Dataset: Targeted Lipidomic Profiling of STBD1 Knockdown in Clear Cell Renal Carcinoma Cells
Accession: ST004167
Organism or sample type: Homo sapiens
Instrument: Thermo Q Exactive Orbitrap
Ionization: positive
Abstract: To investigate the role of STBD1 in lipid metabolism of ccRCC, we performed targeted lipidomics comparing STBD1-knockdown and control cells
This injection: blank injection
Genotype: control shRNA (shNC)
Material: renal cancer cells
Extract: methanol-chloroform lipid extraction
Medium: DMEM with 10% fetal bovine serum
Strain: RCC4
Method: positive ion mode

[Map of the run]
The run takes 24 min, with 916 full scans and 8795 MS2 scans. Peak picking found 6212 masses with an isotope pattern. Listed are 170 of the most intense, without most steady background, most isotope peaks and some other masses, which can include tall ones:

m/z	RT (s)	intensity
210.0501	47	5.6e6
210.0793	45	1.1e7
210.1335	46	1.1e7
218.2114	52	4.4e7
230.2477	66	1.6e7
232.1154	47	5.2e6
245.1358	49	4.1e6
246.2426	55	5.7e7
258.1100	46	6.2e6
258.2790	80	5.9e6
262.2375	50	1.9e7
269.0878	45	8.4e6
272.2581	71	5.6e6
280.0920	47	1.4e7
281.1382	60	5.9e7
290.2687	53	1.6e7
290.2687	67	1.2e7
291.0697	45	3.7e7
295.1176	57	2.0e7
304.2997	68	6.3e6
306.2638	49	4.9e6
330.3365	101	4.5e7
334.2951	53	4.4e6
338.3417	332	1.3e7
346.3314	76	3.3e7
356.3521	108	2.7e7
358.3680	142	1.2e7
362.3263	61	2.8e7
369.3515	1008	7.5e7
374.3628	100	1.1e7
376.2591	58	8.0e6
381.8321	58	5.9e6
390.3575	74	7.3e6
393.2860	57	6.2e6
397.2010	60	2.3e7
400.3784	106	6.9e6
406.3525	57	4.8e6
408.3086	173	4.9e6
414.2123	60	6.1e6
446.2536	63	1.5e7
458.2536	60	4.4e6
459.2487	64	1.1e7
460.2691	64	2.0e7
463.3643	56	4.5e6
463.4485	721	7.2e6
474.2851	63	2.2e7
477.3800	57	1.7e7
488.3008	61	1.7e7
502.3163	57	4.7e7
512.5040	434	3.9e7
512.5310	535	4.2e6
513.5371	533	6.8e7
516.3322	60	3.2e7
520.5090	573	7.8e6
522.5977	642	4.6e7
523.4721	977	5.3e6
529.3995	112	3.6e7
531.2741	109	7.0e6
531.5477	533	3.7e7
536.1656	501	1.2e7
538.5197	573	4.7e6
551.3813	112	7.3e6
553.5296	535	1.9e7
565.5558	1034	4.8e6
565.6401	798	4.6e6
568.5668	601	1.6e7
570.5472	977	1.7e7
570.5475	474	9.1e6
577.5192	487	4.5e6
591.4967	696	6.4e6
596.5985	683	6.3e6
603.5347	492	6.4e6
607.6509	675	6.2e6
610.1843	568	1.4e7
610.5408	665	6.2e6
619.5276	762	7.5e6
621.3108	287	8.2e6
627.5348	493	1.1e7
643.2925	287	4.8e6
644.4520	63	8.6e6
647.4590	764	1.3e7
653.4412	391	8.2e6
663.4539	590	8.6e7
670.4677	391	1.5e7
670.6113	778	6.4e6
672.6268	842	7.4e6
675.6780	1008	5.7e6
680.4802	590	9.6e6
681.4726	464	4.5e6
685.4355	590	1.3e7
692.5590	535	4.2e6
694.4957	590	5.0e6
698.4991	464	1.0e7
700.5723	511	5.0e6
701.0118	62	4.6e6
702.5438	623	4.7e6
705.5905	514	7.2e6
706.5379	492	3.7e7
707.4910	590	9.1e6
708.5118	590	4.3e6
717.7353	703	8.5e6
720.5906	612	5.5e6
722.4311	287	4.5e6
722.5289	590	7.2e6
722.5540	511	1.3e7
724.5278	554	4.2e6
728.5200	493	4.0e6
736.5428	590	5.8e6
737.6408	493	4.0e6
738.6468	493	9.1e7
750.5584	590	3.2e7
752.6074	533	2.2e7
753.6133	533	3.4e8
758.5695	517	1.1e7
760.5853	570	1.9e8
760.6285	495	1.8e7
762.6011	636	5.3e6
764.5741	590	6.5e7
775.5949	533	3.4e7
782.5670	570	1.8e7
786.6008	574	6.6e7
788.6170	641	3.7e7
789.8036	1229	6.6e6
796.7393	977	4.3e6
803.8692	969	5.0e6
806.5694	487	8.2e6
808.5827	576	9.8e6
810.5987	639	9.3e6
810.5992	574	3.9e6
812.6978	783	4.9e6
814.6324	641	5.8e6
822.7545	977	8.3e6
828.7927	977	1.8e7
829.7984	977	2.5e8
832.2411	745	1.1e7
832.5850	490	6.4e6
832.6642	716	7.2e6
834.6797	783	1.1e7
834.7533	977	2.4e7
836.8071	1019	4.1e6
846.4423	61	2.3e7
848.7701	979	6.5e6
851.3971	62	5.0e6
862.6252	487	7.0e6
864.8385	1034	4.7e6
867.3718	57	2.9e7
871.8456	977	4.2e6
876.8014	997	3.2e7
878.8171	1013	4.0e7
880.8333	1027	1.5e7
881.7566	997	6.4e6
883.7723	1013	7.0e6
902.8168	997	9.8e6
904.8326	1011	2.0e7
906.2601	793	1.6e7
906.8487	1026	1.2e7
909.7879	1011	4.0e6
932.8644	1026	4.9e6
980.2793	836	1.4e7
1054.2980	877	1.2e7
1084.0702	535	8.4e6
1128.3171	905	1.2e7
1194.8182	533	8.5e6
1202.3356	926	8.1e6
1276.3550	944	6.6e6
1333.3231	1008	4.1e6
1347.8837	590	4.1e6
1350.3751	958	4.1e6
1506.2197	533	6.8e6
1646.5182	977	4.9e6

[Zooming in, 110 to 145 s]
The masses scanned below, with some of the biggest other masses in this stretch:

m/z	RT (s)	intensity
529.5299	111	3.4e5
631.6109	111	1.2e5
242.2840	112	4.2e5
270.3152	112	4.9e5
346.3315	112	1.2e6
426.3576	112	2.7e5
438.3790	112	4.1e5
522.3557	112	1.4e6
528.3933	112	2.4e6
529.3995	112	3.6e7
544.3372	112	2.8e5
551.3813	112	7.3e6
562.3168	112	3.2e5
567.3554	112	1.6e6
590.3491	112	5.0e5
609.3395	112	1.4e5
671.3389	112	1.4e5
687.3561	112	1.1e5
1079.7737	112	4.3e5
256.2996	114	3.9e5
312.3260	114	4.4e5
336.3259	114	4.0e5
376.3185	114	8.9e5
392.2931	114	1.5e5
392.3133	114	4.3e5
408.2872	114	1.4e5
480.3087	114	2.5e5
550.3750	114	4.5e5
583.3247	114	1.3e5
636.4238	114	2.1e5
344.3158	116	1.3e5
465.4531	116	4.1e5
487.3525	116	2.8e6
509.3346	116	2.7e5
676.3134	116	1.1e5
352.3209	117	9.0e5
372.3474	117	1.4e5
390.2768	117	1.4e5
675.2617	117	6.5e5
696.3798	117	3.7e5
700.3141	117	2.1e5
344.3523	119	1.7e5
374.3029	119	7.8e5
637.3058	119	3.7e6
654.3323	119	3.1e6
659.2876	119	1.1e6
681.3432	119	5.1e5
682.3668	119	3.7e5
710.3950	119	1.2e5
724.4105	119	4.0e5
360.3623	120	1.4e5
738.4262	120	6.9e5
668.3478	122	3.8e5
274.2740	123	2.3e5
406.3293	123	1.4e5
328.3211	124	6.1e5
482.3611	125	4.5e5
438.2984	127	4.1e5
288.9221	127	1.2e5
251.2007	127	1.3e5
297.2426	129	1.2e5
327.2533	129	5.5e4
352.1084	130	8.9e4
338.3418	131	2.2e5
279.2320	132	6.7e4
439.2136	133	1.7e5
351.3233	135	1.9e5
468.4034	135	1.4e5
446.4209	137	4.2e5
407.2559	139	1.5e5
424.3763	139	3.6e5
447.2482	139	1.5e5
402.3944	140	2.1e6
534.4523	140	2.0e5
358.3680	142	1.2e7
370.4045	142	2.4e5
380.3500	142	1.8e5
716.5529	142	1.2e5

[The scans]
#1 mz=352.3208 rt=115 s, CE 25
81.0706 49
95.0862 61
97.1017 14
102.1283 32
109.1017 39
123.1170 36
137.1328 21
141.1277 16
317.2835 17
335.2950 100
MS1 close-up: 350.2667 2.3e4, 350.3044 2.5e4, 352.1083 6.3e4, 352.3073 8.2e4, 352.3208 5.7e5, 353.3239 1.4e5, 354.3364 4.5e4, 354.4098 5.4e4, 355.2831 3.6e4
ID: Composition C22H42NO2+; not identified further. Class: Fatty Acyls.
Assigned peaks:
  m/z 335.2950 C22H39O2+
  m/z 141.1277 C9H17O+
  m/z 137.1328 C10H17+
  m/z 123.1170 C9H15+
  m/z 109.1017 C8H13+
  m/z 97.1017 C7H13+
  m/z 95.0862 C7H11+
  m/z 81.0706 C6H9+

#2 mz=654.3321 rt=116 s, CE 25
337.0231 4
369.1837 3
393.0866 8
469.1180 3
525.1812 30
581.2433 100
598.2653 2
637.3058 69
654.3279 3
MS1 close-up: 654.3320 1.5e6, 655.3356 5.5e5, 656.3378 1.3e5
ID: Best ion formula, uncertain: C33H54NO8P2+.

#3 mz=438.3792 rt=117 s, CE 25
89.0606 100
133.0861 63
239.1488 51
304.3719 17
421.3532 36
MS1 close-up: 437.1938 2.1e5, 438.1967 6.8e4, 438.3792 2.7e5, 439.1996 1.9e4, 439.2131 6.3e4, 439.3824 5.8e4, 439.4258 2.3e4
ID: Best ion formula, uncertain: C23H52NO6+. Class: Organooxygen compounds.
Candidates for C23H48O6 [M+NH4]+, with the chance of each:
  0.35 2-[2-[2-[2-(2-tridecoxyethoxy)ethoxy]ethoxy]ethoxy]ethanol, CCCCCCCCCCCCCOCCOCCOCCOCCOCCO
  0.65 none of these
Assigned peaks:
  m/z 421.3532 C23H49O6+

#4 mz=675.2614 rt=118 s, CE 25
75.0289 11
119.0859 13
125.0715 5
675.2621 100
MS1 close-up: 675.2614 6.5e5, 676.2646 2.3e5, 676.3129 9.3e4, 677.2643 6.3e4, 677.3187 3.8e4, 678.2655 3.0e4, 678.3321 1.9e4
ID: Comes out with scan 2, and together they fit one molecule, C33H50O8P2, as [M+NH4]+ there and [M+K]+ here. That would make the ion C33H50KO8P2+.

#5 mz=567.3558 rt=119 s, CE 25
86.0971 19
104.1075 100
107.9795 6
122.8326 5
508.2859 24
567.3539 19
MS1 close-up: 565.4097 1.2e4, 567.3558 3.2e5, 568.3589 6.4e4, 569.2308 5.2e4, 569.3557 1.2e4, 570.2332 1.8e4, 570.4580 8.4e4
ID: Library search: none. Tentative formulas, best first: C35H48N2NaO3+, score 0.10. Precursor loses C3H9N to 508.2859. By mass alone: 104.1075 C5H14NO+, 86.0971 C5H12N+. Possible markers: 104.1075 (choline), 86.0971 (leucine or isoleucine immonium).

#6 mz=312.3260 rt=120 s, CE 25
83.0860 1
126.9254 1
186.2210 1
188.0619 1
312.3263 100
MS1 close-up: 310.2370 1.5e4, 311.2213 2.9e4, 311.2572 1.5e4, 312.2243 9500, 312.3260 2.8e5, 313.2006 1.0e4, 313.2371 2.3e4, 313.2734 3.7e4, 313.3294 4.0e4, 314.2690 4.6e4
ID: Composition C20H42NO+; not identified further. This scan alone may not settle the call.

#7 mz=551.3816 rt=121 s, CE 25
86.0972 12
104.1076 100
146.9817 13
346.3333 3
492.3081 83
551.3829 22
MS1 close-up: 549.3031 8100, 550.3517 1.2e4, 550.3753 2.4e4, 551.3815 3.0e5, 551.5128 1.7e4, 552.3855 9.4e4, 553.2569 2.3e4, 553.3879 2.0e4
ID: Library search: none. No formula scored well. By mass alone: 104.1076 C5H14NO+, 86.0972 C5H12N+. Possible markers: 104.1076 (choline).

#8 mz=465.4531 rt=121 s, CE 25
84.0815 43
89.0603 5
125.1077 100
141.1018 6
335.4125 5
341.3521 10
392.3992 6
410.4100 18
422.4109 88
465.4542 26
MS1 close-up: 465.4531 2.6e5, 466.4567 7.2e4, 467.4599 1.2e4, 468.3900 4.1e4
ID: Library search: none. No formula scored well. By mass alone: 125.1077 C7H13N2+, 84.0815 C5H10N+. Possible markers: 84.0815 (lysine or pipecolate immonium).

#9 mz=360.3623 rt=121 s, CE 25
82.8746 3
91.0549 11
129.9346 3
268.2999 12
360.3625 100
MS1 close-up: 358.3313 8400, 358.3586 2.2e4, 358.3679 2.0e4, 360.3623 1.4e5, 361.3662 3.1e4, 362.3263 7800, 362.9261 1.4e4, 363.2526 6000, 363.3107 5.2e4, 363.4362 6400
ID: [M]+ of C25H46N; a weak lead is Cetalkonium, CCCCCCCCCCCCCCCC[N+](C)(C)Cc1ccccc1 or something close to it.

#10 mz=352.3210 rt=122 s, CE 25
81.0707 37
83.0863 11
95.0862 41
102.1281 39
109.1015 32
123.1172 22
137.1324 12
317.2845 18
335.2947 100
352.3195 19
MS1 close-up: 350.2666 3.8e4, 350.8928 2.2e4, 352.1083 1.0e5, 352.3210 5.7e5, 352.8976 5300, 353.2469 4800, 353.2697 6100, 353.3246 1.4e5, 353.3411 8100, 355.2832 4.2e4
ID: Composition C22H42NO2+; not identified further.
Assigned peaks:
  m/z 352.3195 C22H42NO2+ precursor
  m/z 317.2845 C22H37O+
  m/z 137.1324 C10H17+
  m/z 123.1172 C9H15+
  m/z 109.1015 C8H13+
  m/z 95.0862 C7H11+
  m/z 83.0863 C6H11+
  m/z 81.0707 C6H9+

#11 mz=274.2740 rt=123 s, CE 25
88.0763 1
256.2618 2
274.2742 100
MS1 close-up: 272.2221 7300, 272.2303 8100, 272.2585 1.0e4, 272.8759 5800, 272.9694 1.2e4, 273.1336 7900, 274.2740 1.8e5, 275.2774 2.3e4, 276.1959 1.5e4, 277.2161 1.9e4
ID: Composition C16H36NO2+; not identified further. This scan alone may not settle the call.

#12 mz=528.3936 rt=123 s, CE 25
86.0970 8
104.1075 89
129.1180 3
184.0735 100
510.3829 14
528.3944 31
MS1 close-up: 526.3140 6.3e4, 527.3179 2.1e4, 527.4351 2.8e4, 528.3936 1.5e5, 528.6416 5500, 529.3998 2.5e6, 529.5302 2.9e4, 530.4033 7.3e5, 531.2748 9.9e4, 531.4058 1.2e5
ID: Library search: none. No formula scored well. By mass alone: 104.1075 C5H14NO+, 86.0970 C5H12N+. Possible markers: 104.1075 (choline).

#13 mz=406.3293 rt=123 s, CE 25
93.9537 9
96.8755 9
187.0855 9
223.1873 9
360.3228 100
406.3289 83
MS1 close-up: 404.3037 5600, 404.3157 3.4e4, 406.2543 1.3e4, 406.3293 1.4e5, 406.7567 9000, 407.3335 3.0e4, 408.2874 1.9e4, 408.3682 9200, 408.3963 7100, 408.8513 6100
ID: Best ion formula, uncertain: C23H45NNaO3+. This scan alone may not settle the call.

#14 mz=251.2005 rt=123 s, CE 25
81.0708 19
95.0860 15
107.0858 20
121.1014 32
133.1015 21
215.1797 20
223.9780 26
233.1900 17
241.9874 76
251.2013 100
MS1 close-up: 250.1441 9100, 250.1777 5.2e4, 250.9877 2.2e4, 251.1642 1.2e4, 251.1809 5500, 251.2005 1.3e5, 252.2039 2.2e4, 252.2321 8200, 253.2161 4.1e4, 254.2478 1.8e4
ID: Composition C16H27O2+; not identified further.
Assigned peaks:
  m/z 251.2013 C16H27O2+ precursor
  m/z 215.1797 C16H23+
  m/z 133.1015 C10H13+
  m/z 121.1014 C9H13+
  m/z 107.0858 C8H11+
  m/z 95.0860 C7H11+
  m/z 81.0708 C6H9+

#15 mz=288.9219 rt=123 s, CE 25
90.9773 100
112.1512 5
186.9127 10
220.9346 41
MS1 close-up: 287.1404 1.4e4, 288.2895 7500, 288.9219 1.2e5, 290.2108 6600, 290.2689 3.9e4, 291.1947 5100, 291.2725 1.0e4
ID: Likely inorganic or metal-containing ion.

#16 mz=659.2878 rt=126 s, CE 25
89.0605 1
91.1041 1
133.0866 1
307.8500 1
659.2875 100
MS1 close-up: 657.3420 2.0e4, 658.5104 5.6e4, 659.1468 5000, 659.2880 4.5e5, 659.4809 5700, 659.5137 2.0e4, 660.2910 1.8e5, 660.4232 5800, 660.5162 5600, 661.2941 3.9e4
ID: Appears at about the same time as scan 2, and together they fit one molecule, C33H50O8P2, as [M+NH4]+ there and [M+Na]+ here. Tentatively CC(C)(C)c1ccc(OP2(=O)OCC3(CO2)COP(=O)(Oc2ccc(C(C)(C)C)cc2C(C)(C)C)OC3)c(C(C)(C)C)c1 (C33H50O8P2, [M+Na]+). This ion alone may not settle the call.

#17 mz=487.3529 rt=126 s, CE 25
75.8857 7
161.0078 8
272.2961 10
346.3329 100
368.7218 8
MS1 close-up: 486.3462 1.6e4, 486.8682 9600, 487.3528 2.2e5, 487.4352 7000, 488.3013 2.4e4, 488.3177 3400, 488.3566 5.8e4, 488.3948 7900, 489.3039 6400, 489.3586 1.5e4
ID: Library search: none. Tentative formulas, best first: C29H47N2O4+, score 0.40.

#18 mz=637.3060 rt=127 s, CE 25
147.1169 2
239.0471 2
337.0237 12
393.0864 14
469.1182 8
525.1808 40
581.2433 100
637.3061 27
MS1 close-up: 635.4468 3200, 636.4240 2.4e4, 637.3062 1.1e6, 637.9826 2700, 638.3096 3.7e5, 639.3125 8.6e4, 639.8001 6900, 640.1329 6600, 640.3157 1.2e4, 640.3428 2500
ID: Elutes with scan 16, and the two masses fit one molecule, C33H50O8P2, as [M+Na]+ there and [M+H]+ here. So this ion is probably C33H51O8P2+.

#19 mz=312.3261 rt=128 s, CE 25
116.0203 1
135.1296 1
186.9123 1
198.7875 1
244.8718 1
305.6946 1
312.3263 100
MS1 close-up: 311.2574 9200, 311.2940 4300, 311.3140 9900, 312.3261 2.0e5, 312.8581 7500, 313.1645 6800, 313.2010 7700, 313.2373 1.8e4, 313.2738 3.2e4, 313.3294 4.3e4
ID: Best ion formula, uncertain: C20H42NO+. This scan alone may not settle the call.

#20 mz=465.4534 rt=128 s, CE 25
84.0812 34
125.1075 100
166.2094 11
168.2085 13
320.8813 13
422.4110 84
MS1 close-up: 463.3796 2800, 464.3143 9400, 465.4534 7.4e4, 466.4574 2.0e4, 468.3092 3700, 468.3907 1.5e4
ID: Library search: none. No formula scored well. By mass alone: 125.1075 C7H13N2+, 84.0812 C5H10N+. Possible markers: 84.0812 (lysine or pipecolate immonium).

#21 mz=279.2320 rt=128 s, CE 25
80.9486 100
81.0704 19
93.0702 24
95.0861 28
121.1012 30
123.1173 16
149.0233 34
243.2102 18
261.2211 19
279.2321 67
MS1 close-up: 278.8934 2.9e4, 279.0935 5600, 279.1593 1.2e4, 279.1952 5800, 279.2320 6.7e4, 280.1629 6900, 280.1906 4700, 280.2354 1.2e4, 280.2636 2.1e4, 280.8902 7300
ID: Composition C18H31O2+; not identified further.

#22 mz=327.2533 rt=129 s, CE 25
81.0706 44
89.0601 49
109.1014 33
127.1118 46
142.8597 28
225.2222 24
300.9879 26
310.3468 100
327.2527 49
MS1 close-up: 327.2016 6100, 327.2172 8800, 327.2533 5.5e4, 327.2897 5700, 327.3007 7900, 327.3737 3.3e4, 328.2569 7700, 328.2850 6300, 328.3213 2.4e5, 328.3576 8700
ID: Best ion formula, uncertain: C19H35O4+. This scan alone may not settle the call. The spectrum may be mixed.
Assigned peaks:
  m/z 327.2527 C19H35O4+ precursor
  m/z 225.2222 C15H29O+
  m/z 127.1118 C8H15O+
  m/z 109.1014 C8H13+
  m/z 81.0706 C6H9+

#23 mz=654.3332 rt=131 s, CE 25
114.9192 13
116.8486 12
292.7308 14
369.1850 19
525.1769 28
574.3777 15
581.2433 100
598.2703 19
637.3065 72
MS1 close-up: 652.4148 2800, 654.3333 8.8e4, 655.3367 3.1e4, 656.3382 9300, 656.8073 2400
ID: Comes out with scan 16, and together they fit one molecule, C33H50O8P2, as [M+Na]+ there and [M+NH4]+ here. The ion is then C33H54NO8P2+.

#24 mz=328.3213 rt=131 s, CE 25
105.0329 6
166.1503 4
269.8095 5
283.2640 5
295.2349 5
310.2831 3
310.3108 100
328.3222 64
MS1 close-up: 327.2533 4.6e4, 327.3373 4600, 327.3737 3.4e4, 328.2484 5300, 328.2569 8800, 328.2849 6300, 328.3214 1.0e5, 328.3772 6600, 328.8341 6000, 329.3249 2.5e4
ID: Composition C20H42NO2+; not identified further.

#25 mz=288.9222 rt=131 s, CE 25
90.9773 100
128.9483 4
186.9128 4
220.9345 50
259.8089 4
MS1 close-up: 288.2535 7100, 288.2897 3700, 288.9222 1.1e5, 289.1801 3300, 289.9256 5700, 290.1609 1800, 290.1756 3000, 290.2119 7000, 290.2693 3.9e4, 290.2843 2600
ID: Likely inorganic or metal-containing ion.

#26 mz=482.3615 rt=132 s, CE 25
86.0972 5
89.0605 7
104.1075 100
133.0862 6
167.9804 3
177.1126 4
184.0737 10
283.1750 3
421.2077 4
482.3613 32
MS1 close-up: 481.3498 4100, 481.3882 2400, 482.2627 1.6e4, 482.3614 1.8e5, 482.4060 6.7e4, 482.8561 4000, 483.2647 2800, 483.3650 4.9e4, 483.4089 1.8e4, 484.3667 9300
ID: Tentatively the lipid LPC O-16:0 (C24H52NO6P, [M+H]+).
Assigned peaks:
  m/z 482.3613 C24H53NO6P+ precursor
  m/z 184.0737 C5H15NO4P+
  m/z 104.1075 C5H14NO+
  m/z 86.0972 C5H12N+

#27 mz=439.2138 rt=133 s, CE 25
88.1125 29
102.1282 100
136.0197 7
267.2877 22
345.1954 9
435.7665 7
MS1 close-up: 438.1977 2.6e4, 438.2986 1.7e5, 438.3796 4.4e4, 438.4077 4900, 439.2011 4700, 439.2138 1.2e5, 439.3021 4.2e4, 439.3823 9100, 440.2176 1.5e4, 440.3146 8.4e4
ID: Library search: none. No formula scored well. By mass alone: 102.1282 C6H16N+, 88.1125 C5H14N+.

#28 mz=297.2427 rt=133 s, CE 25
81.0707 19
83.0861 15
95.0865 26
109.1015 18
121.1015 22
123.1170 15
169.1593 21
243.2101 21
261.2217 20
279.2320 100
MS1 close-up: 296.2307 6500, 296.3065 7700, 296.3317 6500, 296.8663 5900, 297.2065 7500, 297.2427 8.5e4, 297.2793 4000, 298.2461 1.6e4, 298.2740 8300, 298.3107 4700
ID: Composition C18H33O3+; not identified further.
Assigned peaks:
  m/z 261.2217 C18H29O+
  m/z 169.1593 C11H21O+
  m/z 123.1170 C9H15+
  m/z 121.1015 C9H13+
  m/z 109.1015 C8H13+
  m/z 95.0865 C7H11+
  m/z 83.0861 C6H11+
  m/z 81.0707 C6H9+

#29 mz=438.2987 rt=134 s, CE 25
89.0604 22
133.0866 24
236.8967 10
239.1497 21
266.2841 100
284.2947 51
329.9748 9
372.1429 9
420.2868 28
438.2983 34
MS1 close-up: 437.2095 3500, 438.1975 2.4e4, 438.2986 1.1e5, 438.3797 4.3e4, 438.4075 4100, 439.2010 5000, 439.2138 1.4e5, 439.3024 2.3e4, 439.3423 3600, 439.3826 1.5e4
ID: Composition C21H45NO6P+; not identified further. This scan alone may not settle the call.

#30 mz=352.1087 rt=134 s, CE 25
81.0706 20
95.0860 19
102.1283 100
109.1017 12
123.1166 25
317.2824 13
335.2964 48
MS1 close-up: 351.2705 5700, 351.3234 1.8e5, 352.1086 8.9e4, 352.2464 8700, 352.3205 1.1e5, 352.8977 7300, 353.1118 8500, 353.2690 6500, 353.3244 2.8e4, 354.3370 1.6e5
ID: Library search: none. No formula scored well. By mass alone: 109.1017 C8H13+, 102.1283 C6H16N+, 95.0860 C7H11+, 81.0706 C6H9+. The spectrum may be mixed.

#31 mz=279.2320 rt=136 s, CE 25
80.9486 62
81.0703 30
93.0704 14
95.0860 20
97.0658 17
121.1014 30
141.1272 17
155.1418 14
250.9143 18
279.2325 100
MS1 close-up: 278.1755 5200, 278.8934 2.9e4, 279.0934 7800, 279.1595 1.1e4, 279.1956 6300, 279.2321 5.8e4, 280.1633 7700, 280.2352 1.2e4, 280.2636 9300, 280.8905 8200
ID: Best ion formula, uncertain: C18H31O2+. The spectrum may be mixed.
Assigned peaks:
  m/z 279.2325 C18H31O2+ precursor
  m/z 141.1272 C9H17O+
  m/z 121.1014 C9H13+
  m/z 97.0658 C6H9O+
  m/z 95.0860 C7H11+
  m/z 93.0704 C7H9+
  m/z 81.0703 C6H9+

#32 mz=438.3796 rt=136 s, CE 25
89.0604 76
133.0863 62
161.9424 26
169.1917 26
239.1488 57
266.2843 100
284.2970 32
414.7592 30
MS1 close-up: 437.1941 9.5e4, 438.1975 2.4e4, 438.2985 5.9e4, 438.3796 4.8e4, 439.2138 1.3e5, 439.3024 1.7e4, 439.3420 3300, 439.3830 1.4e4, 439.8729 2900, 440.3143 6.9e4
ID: Best ion formula, uncertain: C23H52NO6+. This spectrum alone may not be enough to confirm it. The spectrum may be mixed.

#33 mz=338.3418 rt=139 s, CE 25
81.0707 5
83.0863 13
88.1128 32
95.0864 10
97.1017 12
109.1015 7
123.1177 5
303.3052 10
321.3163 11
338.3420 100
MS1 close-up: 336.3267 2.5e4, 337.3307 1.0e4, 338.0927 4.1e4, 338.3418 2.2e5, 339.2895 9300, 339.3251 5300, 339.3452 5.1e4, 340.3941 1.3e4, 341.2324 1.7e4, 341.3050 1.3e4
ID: Ion C22H44NO+, likely [M+H]+ of C22H43NO; structure open. Class: Fatty Acyls.
Assigned peaks:
  m/z 338.3420 C22H44NO+ precursor
  m/z 321.3163 C22H41O+
  m/z 303.3052 C22H39+
  m/z 123.1177 C9H15+
  m/z 109.1015 C8H13+
  m/z 97.1017 C7H13+
  m/z 95.0864 C7H11+
  m/z 88.1128 C5H14N+
  m/z 83.0863 C6H11+
  m/z 81.0707 C6H9+

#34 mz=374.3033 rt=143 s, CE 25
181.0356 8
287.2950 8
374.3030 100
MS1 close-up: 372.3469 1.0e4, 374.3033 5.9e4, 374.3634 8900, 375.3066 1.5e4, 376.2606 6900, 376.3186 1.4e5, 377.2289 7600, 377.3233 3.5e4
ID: This mass peaks at the same time as that of scan 1, and together they fit one molecule, C22H41NO2, as [M+H]+ there and [M+Na]+ here. The ion is then C22H41NNaO2+.
Assigned peaks:
  m/z 374.3030 C22H41NNaO2+ precursor
  m/z 287.2950 C18H39O2+

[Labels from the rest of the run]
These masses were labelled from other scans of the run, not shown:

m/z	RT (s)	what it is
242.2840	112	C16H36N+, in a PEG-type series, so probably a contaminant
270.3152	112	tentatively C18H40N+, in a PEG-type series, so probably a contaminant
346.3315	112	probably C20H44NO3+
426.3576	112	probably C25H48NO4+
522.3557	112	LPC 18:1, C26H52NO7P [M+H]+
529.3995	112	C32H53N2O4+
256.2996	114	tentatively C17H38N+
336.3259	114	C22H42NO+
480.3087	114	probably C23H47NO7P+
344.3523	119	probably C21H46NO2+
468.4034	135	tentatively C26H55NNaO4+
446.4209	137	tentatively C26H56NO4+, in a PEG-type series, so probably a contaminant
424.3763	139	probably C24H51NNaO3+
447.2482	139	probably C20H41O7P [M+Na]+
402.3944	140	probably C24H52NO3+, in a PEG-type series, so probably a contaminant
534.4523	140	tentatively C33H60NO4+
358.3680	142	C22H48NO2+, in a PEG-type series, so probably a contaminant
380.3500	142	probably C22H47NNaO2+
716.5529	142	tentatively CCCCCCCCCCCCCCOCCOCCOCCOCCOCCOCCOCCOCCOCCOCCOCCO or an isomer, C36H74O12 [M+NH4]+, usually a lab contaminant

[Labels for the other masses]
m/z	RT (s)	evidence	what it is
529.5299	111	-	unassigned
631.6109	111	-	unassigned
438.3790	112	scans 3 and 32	tentatively C23H52NO6+
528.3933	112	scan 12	unassigned
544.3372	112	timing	probably [M+Na]+ of the molecule that gives 522.3557 (LPC 18:1)
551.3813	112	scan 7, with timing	probably [M+Na]+ of the molecule that gives 529.3995 (C32H52N2O4)
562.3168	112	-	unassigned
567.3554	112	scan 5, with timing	probably [M+K]+ of the molecule that gives 529.3995 (C32H52N2O4)
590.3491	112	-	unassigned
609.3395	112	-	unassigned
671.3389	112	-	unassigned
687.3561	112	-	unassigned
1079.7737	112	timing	probably [2M+Na]+ of the molecule that gives 529.3995 (C32H52N2O4)
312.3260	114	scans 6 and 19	probably C20H42NO+, in a PEG-type series, so probably a contaminant
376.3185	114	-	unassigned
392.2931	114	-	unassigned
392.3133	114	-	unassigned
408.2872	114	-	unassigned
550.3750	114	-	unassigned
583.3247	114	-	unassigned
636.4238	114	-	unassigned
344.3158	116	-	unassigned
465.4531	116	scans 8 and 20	unassigned
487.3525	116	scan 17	unassigned
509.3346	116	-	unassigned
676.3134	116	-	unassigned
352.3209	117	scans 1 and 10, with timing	probably [M+H]+ of the molecule that gives 374.3029 (C22H41NO2)
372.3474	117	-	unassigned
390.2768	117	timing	probably [M+K]+ of the molecule that gives 374.3029 (C22H41NO2)
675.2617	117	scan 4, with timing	probably [M+K]+ of the molecule that gives 659.2876 (C33H50O8P2), usually a lab contaminant
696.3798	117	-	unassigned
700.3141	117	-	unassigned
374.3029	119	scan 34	probably C22H41NNaO2+, which with 352.3209 and 390.2768 fits [M+Na]+ of C22H41NO2
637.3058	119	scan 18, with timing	probably [M+H]+ of the molecule that gives 659.2876 (C33H50O8P2), usually a lab contaminant
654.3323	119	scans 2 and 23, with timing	probably [M+NH4]+ of the molecule that gives 659.2876 (C33H50O8P2), usually a lab contaminant
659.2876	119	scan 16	tentatively CC(C)(C)c1ccc(OP2(=O)OCC3(CO2)COP(=O)(Oc2ccc(C(C)(C)C)cc2C(C)(C)C)OC3)c(C(C)(C)C)c1, C33H50O8P2 [M+Na]+, usually a lab contaminant
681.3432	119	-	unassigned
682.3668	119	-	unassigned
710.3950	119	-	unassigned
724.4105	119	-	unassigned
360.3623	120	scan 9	tentatively Cetalkonium or an isomer, C25H46N [M]+, usually a lab contaminant
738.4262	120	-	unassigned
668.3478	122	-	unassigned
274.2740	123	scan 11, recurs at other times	probably C16H36NO2+ (perhaps background, or a peak's tail)
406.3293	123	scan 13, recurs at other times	tentatively C23H45NNaO3+ (perhaps background, or a peak's tail)
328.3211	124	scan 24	probably C20H42NO2+
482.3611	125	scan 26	tentatively LPC O-16:0, C24H52NO6P [M+H]+
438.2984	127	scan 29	probably C21H45NO6P+
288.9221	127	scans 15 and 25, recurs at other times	probably an inorganic or metal-containing ion (perhaps background, or a peak's tail)
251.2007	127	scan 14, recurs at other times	C16H27O2+ (perhaps background, or a peak's tail)
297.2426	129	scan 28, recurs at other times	C18H33O3+ (perhaps background, or a peak's tail)
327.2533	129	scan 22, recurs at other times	tentatively C19H35O4+ (the spectrum may be mixed) (perhaps background, or a peak's tail)
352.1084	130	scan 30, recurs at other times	unassigned (perhaps background, or a peak's tail)
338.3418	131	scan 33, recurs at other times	probably C22H43NO [M+H]+ (perhaps background, or a peak's tail)
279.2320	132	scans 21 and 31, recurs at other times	probably C18H31O2+ (perhaps background, or a peak's tail)
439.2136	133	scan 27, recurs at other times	unassigned (perhaps background, or a peak's tail)
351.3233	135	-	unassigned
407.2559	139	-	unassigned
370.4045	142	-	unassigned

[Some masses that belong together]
- At 112 s, 2 masses probably come from one molecule, LPC 18:1 (C26H52NO7P): 522.3557 [M+H]+ and 544.3372 [M+Na]+.
- At 112 s, 4 masses probably come from one molecule, C32H52N2O4: 529.3995 [M+H]+, 551.3813 [M+Na]+, 567.3554 [M+K]+ and 1079.7737 [2M+Na]+.
- At 119 s, 4 masses probably come from one molecule, tentatively CC(C)(C)c1ccc(OP2(=O)OCC3(CO2)COP(=O)(Oc2ccc(C(C)(C)C)cc2C(C)(C)C)OC3)c(C(C)(C)C)c1 (C33H50O8P2), usually a lab contaminant: 659.2876 [M+Na]+, 637.3058 [M+H]+, 654.3323 [M+NH4]+ and 675.2617 [M+K]+.
- At 119 s, 3 masses probably come from one molecule, C22H41NO2: 374.3029 [M+Na]+, 352.3209 [M+H]+ and 390.2768 [M+K]+.